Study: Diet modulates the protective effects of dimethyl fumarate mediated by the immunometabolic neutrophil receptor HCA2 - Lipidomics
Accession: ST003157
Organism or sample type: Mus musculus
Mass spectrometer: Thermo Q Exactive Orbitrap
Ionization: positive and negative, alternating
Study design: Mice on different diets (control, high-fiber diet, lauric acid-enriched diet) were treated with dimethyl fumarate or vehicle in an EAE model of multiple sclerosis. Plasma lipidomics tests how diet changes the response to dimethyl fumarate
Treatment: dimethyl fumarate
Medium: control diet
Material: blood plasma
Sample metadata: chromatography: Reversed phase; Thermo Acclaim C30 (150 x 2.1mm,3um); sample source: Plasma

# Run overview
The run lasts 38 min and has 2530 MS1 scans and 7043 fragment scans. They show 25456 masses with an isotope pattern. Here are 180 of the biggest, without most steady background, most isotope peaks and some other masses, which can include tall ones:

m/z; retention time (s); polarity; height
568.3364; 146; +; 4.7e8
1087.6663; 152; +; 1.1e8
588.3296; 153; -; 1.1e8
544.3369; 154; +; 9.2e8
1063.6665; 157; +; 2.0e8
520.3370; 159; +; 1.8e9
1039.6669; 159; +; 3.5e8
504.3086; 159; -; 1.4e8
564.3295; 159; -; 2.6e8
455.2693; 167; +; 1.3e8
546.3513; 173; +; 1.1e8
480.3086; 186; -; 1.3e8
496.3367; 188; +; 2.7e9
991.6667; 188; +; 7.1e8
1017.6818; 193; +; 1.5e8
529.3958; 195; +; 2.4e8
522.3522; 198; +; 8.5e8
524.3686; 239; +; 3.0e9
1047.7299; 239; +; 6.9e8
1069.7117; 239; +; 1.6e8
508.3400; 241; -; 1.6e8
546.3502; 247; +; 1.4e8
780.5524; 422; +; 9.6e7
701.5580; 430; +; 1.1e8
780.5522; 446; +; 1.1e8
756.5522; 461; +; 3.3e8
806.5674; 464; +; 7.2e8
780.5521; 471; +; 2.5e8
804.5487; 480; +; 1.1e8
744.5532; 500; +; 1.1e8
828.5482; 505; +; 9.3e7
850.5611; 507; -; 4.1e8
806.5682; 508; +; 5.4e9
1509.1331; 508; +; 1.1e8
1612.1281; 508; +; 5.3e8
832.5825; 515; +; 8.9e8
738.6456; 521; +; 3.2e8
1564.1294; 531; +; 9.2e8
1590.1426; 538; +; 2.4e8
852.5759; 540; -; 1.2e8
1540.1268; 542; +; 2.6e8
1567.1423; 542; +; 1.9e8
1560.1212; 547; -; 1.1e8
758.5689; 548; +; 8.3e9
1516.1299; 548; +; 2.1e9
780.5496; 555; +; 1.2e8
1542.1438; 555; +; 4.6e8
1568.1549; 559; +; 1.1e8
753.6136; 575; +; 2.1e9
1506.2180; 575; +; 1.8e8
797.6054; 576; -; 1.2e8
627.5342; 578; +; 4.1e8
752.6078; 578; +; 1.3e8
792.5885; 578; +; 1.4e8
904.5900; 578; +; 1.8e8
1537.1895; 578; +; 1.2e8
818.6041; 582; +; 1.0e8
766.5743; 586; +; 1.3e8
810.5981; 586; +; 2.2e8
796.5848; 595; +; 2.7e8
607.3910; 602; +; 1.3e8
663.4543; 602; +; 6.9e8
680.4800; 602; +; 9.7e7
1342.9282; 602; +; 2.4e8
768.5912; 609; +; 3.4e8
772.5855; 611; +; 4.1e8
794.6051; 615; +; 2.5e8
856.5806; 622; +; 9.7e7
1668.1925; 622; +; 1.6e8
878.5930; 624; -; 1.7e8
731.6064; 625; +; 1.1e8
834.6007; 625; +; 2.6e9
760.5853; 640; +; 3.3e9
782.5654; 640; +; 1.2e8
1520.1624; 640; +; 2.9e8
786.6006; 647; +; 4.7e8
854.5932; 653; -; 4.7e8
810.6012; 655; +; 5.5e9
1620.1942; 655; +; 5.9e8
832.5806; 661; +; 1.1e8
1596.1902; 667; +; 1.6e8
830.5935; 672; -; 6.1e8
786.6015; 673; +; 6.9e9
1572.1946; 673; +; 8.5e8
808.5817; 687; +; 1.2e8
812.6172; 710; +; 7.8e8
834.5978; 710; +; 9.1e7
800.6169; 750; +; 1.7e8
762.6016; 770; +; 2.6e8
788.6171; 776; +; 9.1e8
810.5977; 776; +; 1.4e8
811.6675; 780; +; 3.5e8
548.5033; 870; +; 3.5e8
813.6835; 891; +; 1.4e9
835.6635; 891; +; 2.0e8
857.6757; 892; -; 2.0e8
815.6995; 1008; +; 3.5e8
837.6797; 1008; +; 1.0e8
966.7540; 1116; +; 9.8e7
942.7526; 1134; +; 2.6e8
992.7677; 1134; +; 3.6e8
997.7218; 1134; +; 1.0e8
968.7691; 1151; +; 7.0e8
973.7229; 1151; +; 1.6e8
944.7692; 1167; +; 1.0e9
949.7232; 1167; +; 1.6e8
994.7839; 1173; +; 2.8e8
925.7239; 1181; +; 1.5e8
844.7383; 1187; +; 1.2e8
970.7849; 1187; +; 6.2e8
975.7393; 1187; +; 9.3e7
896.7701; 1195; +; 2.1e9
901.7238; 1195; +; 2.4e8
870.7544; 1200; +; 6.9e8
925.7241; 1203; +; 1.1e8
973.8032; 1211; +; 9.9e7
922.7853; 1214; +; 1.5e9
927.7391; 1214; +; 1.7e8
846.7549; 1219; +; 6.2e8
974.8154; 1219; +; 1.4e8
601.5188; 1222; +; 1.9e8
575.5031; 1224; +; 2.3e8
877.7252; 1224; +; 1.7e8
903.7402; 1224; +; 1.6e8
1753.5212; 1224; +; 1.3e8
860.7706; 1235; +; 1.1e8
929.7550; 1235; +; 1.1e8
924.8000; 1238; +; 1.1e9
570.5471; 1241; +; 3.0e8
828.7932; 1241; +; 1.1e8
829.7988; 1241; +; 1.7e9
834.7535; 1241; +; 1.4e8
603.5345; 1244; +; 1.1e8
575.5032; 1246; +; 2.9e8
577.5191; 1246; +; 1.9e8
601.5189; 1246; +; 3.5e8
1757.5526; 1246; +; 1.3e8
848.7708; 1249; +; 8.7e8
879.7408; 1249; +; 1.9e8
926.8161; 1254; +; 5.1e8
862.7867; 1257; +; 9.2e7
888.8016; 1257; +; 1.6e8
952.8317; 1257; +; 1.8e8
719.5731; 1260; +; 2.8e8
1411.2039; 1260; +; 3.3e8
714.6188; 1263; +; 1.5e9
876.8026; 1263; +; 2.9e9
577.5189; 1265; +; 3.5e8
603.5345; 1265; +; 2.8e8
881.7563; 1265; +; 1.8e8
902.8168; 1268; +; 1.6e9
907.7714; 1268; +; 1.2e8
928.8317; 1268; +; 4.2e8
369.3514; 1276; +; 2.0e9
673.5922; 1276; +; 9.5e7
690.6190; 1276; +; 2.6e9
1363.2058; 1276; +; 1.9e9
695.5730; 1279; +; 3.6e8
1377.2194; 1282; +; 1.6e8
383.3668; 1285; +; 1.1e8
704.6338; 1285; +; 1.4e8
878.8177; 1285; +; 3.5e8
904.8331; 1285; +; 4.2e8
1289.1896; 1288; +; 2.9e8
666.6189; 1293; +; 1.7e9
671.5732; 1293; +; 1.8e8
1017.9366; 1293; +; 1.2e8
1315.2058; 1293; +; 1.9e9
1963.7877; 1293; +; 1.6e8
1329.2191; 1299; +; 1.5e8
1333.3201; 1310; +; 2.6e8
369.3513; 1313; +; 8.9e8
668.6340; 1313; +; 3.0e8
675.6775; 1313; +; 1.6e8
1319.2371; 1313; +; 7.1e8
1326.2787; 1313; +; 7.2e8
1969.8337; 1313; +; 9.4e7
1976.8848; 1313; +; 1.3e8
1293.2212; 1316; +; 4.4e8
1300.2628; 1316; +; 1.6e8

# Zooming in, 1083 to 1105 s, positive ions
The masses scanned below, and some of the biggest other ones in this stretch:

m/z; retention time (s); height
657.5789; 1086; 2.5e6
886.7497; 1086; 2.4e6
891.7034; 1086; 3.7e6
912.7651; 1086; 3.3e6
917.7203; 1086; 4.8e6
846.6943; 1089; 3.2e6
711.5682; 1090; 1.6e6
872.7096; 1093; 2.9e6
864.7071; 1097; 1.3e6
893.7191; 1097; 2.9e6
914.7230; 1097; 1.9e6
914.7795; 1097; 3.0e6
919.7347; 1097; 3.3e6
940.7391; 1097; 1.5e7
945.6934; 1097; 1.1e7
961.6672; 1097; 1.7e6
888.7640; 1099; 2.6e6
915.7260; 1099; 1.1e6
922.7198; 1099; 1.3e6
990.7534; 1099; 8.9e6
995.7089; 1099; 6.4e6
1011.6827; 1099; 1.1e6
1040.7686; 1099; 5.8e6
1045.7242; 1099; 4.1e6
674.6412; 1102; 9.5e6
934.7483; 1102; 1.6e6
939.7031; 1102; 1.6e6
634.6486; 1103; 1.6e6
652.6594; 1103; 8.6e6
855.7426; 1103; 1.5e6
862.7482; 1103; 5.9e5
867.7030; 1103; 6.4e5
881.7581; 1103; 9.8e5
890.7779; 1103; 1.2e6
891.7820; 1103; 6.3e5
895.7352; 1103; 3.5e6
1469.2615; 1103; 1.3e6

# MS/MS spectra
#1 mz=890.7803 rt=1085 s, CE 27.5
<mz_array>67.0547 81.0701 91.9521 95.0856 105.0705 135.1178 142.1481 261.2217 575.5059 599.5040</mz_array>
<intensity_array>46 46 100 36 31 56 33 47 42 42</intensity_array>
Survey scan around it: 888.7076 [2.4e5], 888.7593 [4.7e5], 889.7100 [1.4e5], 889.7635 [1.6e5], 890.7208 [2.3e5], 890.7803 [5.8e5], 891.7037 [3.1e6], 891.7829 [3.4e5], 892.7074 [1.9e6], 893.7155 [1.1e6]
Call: Tentative composition C55H104NO7+. Likely class: Glycerolipids. This ion alone may not settle the call.
Peak formulas, by exact mass:
- 67.0547 C5H7+
- 81.0701 C6H9+
- 95.0856 C7H11+
- 105.0705 C8H9+
- 135.1178 C10H15+
- 261.2217 C18H29O+
- 575.5059 C37H67O4+

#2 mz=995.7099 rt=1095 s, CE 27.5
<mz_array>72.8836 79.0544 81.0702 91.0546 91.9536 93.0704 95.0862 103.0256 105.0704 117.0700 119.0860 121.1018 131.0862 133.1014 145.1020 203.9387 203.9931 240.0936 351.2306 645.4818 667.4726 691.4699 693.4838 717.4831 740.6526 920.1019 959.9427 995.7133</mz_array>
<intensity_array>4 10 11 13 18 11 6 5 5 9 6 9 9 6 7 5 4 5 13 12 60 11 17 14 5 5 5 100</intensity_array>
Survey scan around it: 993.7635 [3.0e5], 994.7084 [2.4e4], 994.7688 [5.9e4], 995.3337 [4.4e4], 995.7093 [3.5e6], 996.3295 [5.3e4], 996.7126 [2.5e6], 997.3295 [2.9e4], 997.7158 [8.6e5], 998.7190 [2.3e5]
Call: Tentative composition C65H96NaO6+.
Peak formulas, by exact mass:
- 79.0544 C6H7+
- 81.0702 C6H9+
- 91.0546 C7H7+
- 93.0704 C7H9+
- 95.0862 C7H11+
- 105.0704 C8H9+
- 117.0700 C9H9+
- 119.0860 C9H11+
- 121.1018 C9H13+
- 131.0862 C10H11+
- 133.1014 C10H13+
- 145.1020 C11H13+
- 693.4838 C45H66NaO4+
- 717.4831 C47H66NaO4+
- 995.7133 precursor

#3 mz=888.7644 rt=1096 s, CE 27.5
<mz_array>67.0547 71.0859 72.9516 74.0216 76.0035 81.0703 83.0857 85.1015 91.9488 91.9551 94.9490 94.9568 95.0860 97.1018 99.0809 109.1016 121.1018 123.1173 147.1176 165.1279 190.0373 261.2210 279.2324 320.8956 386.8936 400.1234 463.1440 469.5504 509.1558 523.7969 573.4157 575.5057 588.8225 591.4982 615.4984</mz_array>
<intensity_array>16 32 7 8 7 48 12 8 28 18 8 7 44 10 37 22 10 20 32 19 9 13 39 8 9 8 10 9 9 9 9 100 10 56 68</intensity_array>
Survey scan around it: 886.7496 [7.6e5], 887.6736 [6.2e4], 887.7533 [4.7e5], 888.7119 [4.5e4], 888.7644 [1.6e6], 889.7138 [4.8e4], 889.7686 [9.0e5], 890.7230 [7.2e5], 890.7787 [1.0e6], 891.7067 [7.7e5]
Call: Tentative composition C55H102NO7+.
Peak formulas, by exact mass:
- 67.0547 C5H7+
- 71.0859 C5H11+
- 81.0703 C6H9+
- 83.0857 C6H11+
- 85.1015 C6H13+
- 95.0860 C7H11+
- 97.1018 C7H13+
- 99.0809 C6H11O+
- 109.1016 C8H13+
- 121.1018 C9H13+
- 123.1173 C9H15+
- 147.1176 C11H15+
- 165.1279 C11H17O+
- 261.2210 C18H29O+
- 279.2324 C18H31O2+
- 575.5057 C37H67O4+
- 591.4982 C37H67O5+
- 615.4984 C39H67O5+

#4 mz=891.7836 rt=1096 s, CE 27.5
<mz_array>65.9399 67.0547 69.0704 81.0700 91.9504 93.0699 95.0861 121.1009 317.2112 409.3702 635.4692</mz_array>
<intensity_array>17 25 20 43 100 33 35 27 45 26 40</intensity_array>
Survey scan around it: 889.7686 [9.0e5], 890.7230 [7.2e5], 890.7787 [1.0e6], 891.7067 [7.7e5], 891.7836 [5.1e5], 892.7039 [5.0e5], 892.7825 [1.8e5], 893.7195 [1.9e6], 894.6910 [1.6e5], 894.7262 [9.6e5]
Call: By mass alone: 95.0861 C7H11+, 93.0699 C7H9+, 81.0700 C6H9+, 69.0704 C5H9+, 67.0547 C5H7+. The spectrum may be mixed.

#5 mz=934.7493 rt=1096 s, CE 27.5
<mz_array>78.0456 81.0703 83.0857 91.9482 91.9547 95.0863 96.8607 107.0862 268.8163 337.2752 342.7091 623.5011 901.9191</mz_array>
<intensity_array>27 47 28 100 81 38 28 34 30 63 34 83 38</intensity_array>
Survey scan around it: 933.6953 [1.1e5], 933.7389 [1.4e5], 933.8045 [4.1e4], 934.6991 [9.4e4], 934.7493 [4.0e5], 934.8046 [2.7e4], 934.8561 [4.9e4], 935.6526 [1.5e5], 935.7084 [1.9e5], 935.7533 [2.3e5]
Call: Tentative composition C57H101NNaO7+. This ion alone may not settle the call.
Peak formulas, by exact mass:
- 78.0456 C6H6+•
- 81.0703 C6H9+
- 83.0857 C6H11+
- 95.0863 C7H11+
- 107.0862 C8H11+
- 337.2752 C21H37O3+

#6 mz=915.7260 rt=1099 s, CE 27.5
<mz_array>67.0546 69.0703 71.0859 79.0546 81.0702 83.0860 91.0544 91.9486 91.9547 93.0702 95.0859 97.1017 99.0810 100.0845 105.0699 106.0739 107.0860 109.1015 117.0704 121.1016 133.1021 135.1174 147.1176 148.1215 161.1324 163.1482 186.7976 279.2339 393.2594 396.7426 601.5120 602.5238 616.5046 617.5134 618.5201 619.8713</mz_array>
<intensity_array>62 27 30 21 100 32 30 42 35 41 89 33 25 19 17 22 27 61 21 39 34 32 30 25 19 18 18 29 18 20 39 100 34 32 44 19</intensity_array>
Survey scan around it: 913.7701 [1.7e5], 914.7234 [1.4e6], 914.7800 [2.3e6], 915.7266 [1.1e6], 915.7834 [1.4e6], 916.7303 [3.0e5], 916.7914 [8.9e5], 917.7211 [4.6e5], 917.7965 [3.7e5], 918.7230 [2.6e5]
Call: The ion is C59H96NO6+. Likely class: Glycerolipids. What was isolated is the M+1 isotope of that ion. The spectrum may be mixed.

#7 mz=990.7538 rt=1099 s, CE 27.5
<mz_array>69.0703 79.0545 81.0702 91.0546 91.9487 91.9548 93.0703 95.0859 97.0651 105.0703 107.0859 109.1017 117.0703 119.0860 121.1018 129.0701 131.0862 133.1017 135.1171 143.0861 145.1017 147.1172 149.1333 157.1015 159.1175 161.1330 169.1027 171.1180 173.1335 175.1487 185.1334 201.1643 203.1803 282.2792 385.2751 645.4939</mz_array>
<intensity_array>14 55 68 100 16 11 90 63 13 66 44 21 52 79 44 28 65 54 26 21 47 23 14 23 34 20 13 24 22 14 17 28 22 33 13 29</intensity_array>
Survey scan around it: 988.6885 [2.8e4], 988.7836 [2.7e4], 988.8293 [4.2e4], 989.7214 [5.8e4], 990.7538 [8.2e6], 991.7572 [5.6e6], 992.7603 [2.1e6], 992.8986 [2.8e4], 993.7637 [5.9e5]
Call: Comes out with scan 2, and the two masses fit one molecule, C65H96O6, as [M+Na]+ there and [M+NH4]+ here. That would make the ion C65H100NO6+.
Peak formulas, by exact mass:
- 69.0703 C5H9+
- 79.0545 C6H7+
- 81.0702 C6H9+
- 91.0546 C7H7+
- 93.0703 C7H9+
- 95.0859 C7H11+
- 97.0651 C6H9O+
- 105.0703 C8H9+
- 107.0859 C8H11+
- 109.1017 C8H13+
- 117.0703 C9H9+
- 119.0860 C9H11+
- 121.1018 C9H13+
- 129.0701 C10H9+
- 131.0862 C10H11+
- 133.1017 C10H13+
- 135.1171 C10H15+
- 143.0861 C11H11+
- 145.1017 C11H13+
- 147.1172 C11H15+
- 149.1333 C11H17+
- 157.1015 C12H13+
- 159.1175 C12H15+
- 161.1330 C12H17+
- 169.1027 C13H13+
- 171.1180 C13H15+
- 173.1335 C13H17+
- 175.1487 C13H19+
- 185.1334 C14H17+
- 201.1643 C15H21+
- 203.1803 C15H23+
- 282.2792 C18H36NO+
- 385.2751 C25H37O3+

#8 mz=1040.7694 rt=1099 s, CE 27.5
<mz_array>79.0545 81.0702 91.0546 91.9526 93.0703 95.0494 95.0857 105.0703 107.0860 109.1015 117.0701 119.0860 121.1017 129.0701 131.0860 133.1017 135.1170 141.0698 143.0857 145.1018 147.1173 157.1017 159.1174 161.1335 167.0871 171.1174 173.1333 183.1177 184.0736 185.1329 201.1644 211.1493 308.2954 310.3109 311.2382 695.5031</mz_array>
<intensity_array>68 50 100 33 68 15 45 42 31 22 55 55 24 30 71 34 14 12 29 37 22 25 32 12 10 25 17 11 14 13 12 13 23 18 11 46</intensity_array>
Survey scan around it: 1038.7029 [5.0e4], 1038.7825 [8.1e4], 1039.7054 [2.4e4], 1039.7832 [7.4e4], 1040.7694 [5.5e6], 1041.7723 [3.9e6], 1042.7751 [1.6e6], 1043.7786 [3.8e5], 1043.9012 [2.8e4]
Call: Tentative composition C69H102NO6+. Likely class: Glycerolipids.
Peak formulas, by exact mass:
- 79.0545 C6H7+
- 81.0702 C6H9+
- 91.0546 C7H7+
- 93.0703 C7H9+
- 95.0494 C6H7O+
- 95.0857 C7H11+
- 105.0703 C8H9+
- 107.0860 C8H11+
- 109.1015 C8H13+
- 117.0701 C9H9+
- 119.0860 C9H11+
- 121.1017 C9H13+
- 129.0701 C10H9+
- 131.0860 C10H11+
- 133.1017 C10H13+
- 135.1170 C10H15+
- 141.0698 C11H9+
- 143.0857 C11H11+
- 145.1018 C11H13+
- 147.1173 C11H15+
- 157.1017 C12H13+
- 159.1174 C12H15+
- 161.1335 C12H17+
- 167.0871 C13H11+
- 171.1174 C13H15+
- 173.1333 C13H17+
- 183.1177 C14H15+
- 185.1329 C14H17+
- 201.1644 C15H21+
- 211.1493 C16H19+
- 308.2954 C20H38NO+
- 310.3109 C20H40NO+
- 311.2382 C22H31O+
- 695.5031 C47H67O4+

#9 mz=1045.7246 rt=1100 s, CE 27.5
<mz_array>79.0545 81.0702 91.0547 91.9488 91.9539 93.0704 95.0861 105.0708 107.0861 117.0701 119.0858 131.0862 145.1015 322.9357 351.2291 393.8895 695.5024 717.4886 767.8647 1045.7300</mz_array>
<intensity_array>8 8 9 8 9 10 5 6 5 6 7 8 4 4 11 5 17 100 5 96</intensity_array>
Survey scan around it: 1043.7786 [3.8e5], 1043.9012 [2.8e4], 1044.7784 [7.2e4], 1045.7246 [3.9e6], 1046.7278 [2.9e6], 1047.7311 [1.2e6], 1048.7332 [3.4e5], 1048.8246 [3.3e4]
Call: Tentative composition C69H98NaO6+.
Peak formulas, by exact mass:
- 79.0545 C6H7+
- 81.0702 C6H9+
- 91.0547 C7H7+
- 93.0704 C7H9+
- 95.0861 C7H11+
- 105.0708 C8H9+
- 107.0861 C8H11+
- 117.0701 C9H9+
- 119.0858 C9H11+
- 131.0862 C10H11+
- 351.2291 C22H32NaO2+
- 1045.7300 precursor

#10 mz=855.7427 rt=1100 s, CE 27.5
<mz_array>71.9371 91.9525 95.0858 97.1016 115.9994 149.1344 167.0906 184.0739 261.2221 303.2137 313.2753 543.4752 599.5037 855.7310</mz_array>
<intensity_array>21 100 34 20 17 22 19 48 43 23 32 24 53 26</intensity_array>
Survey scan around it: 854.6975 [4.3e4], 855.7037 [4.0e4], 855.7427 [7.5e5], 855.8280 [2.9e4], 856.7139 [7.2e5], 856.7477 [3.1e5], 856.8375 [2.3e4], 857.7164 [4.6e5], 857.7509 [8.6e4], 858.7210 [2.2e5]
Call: By mass alone: 97.1016 C7H13+, 95.0858 C7H11+.

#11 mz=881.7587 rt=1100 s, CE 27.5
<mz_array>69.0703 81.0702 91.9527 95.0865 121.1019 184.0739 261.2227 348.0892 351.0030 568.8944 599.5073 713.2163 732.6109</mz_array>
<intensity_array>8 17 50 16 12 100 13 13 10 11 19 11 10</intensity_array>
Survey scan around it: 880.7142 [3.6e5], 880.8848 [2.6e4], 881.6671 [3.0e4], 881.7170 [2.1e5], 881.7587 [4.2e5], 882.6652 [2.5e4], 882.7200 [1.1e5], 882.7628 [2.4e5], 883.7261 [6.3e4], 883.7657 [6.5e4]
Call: By mass alone: 121.1019 C9H13+, 95.0865 C7H11+, 81.0702 C6H9+, 69.0703 C5H9+.

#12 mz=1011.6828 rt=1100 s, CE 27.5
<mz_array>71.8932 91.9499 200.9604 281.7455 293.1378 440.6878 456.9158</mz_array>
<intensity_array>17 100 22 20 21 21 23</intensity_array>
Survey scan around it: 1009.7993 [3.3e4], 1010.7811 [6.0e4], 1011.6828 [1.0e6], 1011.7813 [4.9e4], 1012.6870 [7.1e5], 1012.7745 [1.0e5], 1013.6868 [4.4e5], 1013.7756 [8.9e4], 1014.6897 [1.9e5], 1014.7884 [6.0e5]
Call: Elutes with scan 2, and the two masses fit one molecule, C65H96O6, as [M+Na]+ there and [M+K]+ here. The ion is then C65H96KO6+.

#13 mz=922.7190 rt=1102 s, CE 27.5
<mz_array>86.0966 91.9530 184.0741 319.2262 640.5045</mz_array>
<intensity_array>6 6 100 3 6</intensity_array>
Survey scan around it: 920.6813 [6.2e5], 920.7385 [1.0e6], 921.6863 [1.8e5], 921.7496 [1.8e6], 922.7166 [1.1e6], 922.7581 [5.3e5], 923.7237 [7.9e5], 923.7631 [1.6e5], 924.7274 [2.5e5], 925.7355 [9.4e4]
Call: [M+H]+ of PC 46:4, C54H100NO8P.
Peak formulas, by exact mass:
- 86.0966 C5H12N+
- 184.0741 C5H15NO4P+

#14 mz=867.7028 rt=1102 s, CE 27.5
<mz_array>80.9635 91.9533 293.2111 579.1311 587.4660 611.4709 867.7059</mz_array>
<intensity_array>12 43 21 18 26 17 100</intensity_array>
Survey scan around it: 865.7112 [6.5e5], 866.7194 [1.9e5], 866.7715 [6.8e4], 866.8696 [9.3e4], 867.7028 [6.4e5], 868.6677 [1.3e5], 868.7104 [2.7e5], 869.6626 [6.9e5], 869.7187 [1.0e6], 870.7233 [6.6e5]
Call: The ion is C53H96NaO7+. This ion alone may not settle the call.

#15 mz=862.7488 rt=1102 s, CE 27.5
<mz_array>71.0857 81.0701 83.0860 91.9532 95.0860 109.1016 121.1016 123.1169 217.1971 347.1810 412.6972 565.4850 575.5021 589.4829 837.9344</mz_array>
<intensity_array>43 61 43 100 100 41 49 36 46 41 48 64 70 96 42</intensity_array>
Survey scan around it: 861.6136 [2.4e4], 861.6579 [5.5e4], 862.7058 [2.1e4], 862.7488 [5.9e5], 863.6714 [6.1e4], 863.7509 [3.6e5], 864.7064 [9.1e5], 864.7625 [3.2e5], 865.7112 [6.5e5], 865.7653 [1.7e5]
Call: Ion C53H100NO7+, likely [M+NH4]+ of C53H96O7; structure open. Likely class: Glycerolipids.
Peak formulas, by exact mass:
- 71.0857 C5H11+
- 81.0701 C6H9+
- 83.0860 C6H11+
- 95.0860 C7H11+
- 109.1016 C8H13+
- 121.1016 C9H13+
- 123.1169 C9H15+
- 217.1971 C16H25+
- 565.4850 C35H65O5+
- 575.5021 C37H67O4+
- 589.4829 C37H65O5+

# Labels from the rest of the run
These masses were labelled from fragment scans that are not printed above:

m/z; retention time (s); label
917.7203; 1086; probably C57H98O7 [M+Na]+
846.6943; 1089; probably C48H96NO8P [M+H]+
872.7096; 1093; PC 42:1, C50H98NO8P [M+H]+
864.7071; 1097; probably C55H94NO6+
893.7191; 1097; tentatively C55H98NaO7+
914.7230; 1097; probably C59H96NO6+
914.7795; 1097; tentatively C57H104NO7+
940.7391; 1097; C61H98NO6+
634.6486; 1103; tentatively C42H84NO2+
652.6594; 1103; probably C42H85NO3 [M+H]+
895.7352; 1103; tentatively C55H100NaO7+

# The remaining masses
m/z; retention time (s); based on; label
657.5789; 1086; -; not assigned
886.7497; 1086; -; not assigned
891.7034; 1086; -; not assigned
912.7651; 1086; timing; probably [M+NH4]+ of the molecule that gives 917.7203 (C57H98O7)
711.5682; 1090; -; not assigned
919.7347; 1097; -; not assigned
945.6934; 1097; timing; probably [M+Na]+ of the molecule that gives 940.7391 (C61H94O6)
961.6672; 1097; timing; probably [M+K]+ of the molecule that gives 940.7391 (C61H94O6)
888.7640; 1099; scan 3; tentatively C55H102NO7+
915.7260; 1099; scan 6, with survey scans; probably an isotope peak of 914.7230
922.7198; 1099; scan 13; PC 46:4, C54H100NO8P [M+H]+
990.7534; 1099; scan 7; C65H100NO6+, which with 995.7089 and 1011.6827 fits [M+NH4]+ of C65H96O6
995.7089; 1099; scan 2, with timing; probably [M+Na]+ of the molecule that gives 990.7534 (C65H96O6)
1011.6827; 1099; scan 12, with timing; probably [M+K]+ of the molecule that gives 990.7534 (C65H96O6)
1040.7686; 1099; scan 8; tentatively C69H102NO6+
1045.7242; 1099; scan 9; tentatively C69H98NaO6+
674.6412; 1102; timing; probably [M+Na]+ of the molecule that gives 652.6594 (C42H85NO3)
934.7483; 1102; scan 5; tentatively C57H101NNaO7+
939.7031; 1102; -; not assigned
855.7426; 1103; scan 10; not assigned
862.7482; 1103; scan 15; probably C53H96O7 [M+NH4]+
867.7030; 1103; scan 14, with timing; probably [M+Na]+ of the molecule that gives 862.7482 (C53H96O7)
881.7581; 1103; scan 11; not assigned
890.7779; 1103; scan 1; tentatively C55H104NO7+
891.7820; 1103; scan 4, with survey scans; probably an isotope peak of 890.7779
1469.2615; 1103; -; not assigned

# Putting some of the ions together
- At 1086 s, 2 masses probably come from one molecule, C57H98O7: 917.7203 [M+Na]+ and 912.7651 [M+NH4]+.
- At 1097 s, 3 masses probably come from one molecule, C61H94O6: 940.7391 [M+NH4]+, 945.6934 [M+Na]+ and 961.6672 [M+K]+.
- At 1099 s, 3 masses probably come from one molecule, C65H96O6: 990.7534 [M+NH4]+, 995.7089 [M+Na]+ and 1011.6827 [M+K]+.
- At 1103 s, 2 masses probably come from one molecule, C53H96O7: 862.7482 [M+NH4]+ and 867.7030 [M+Na]+.
- At 1103 s, 2 masses probably come from one molecule, C42H85NO3: 652.6594 [M+H]+ and 674.6412 [M+Na]+.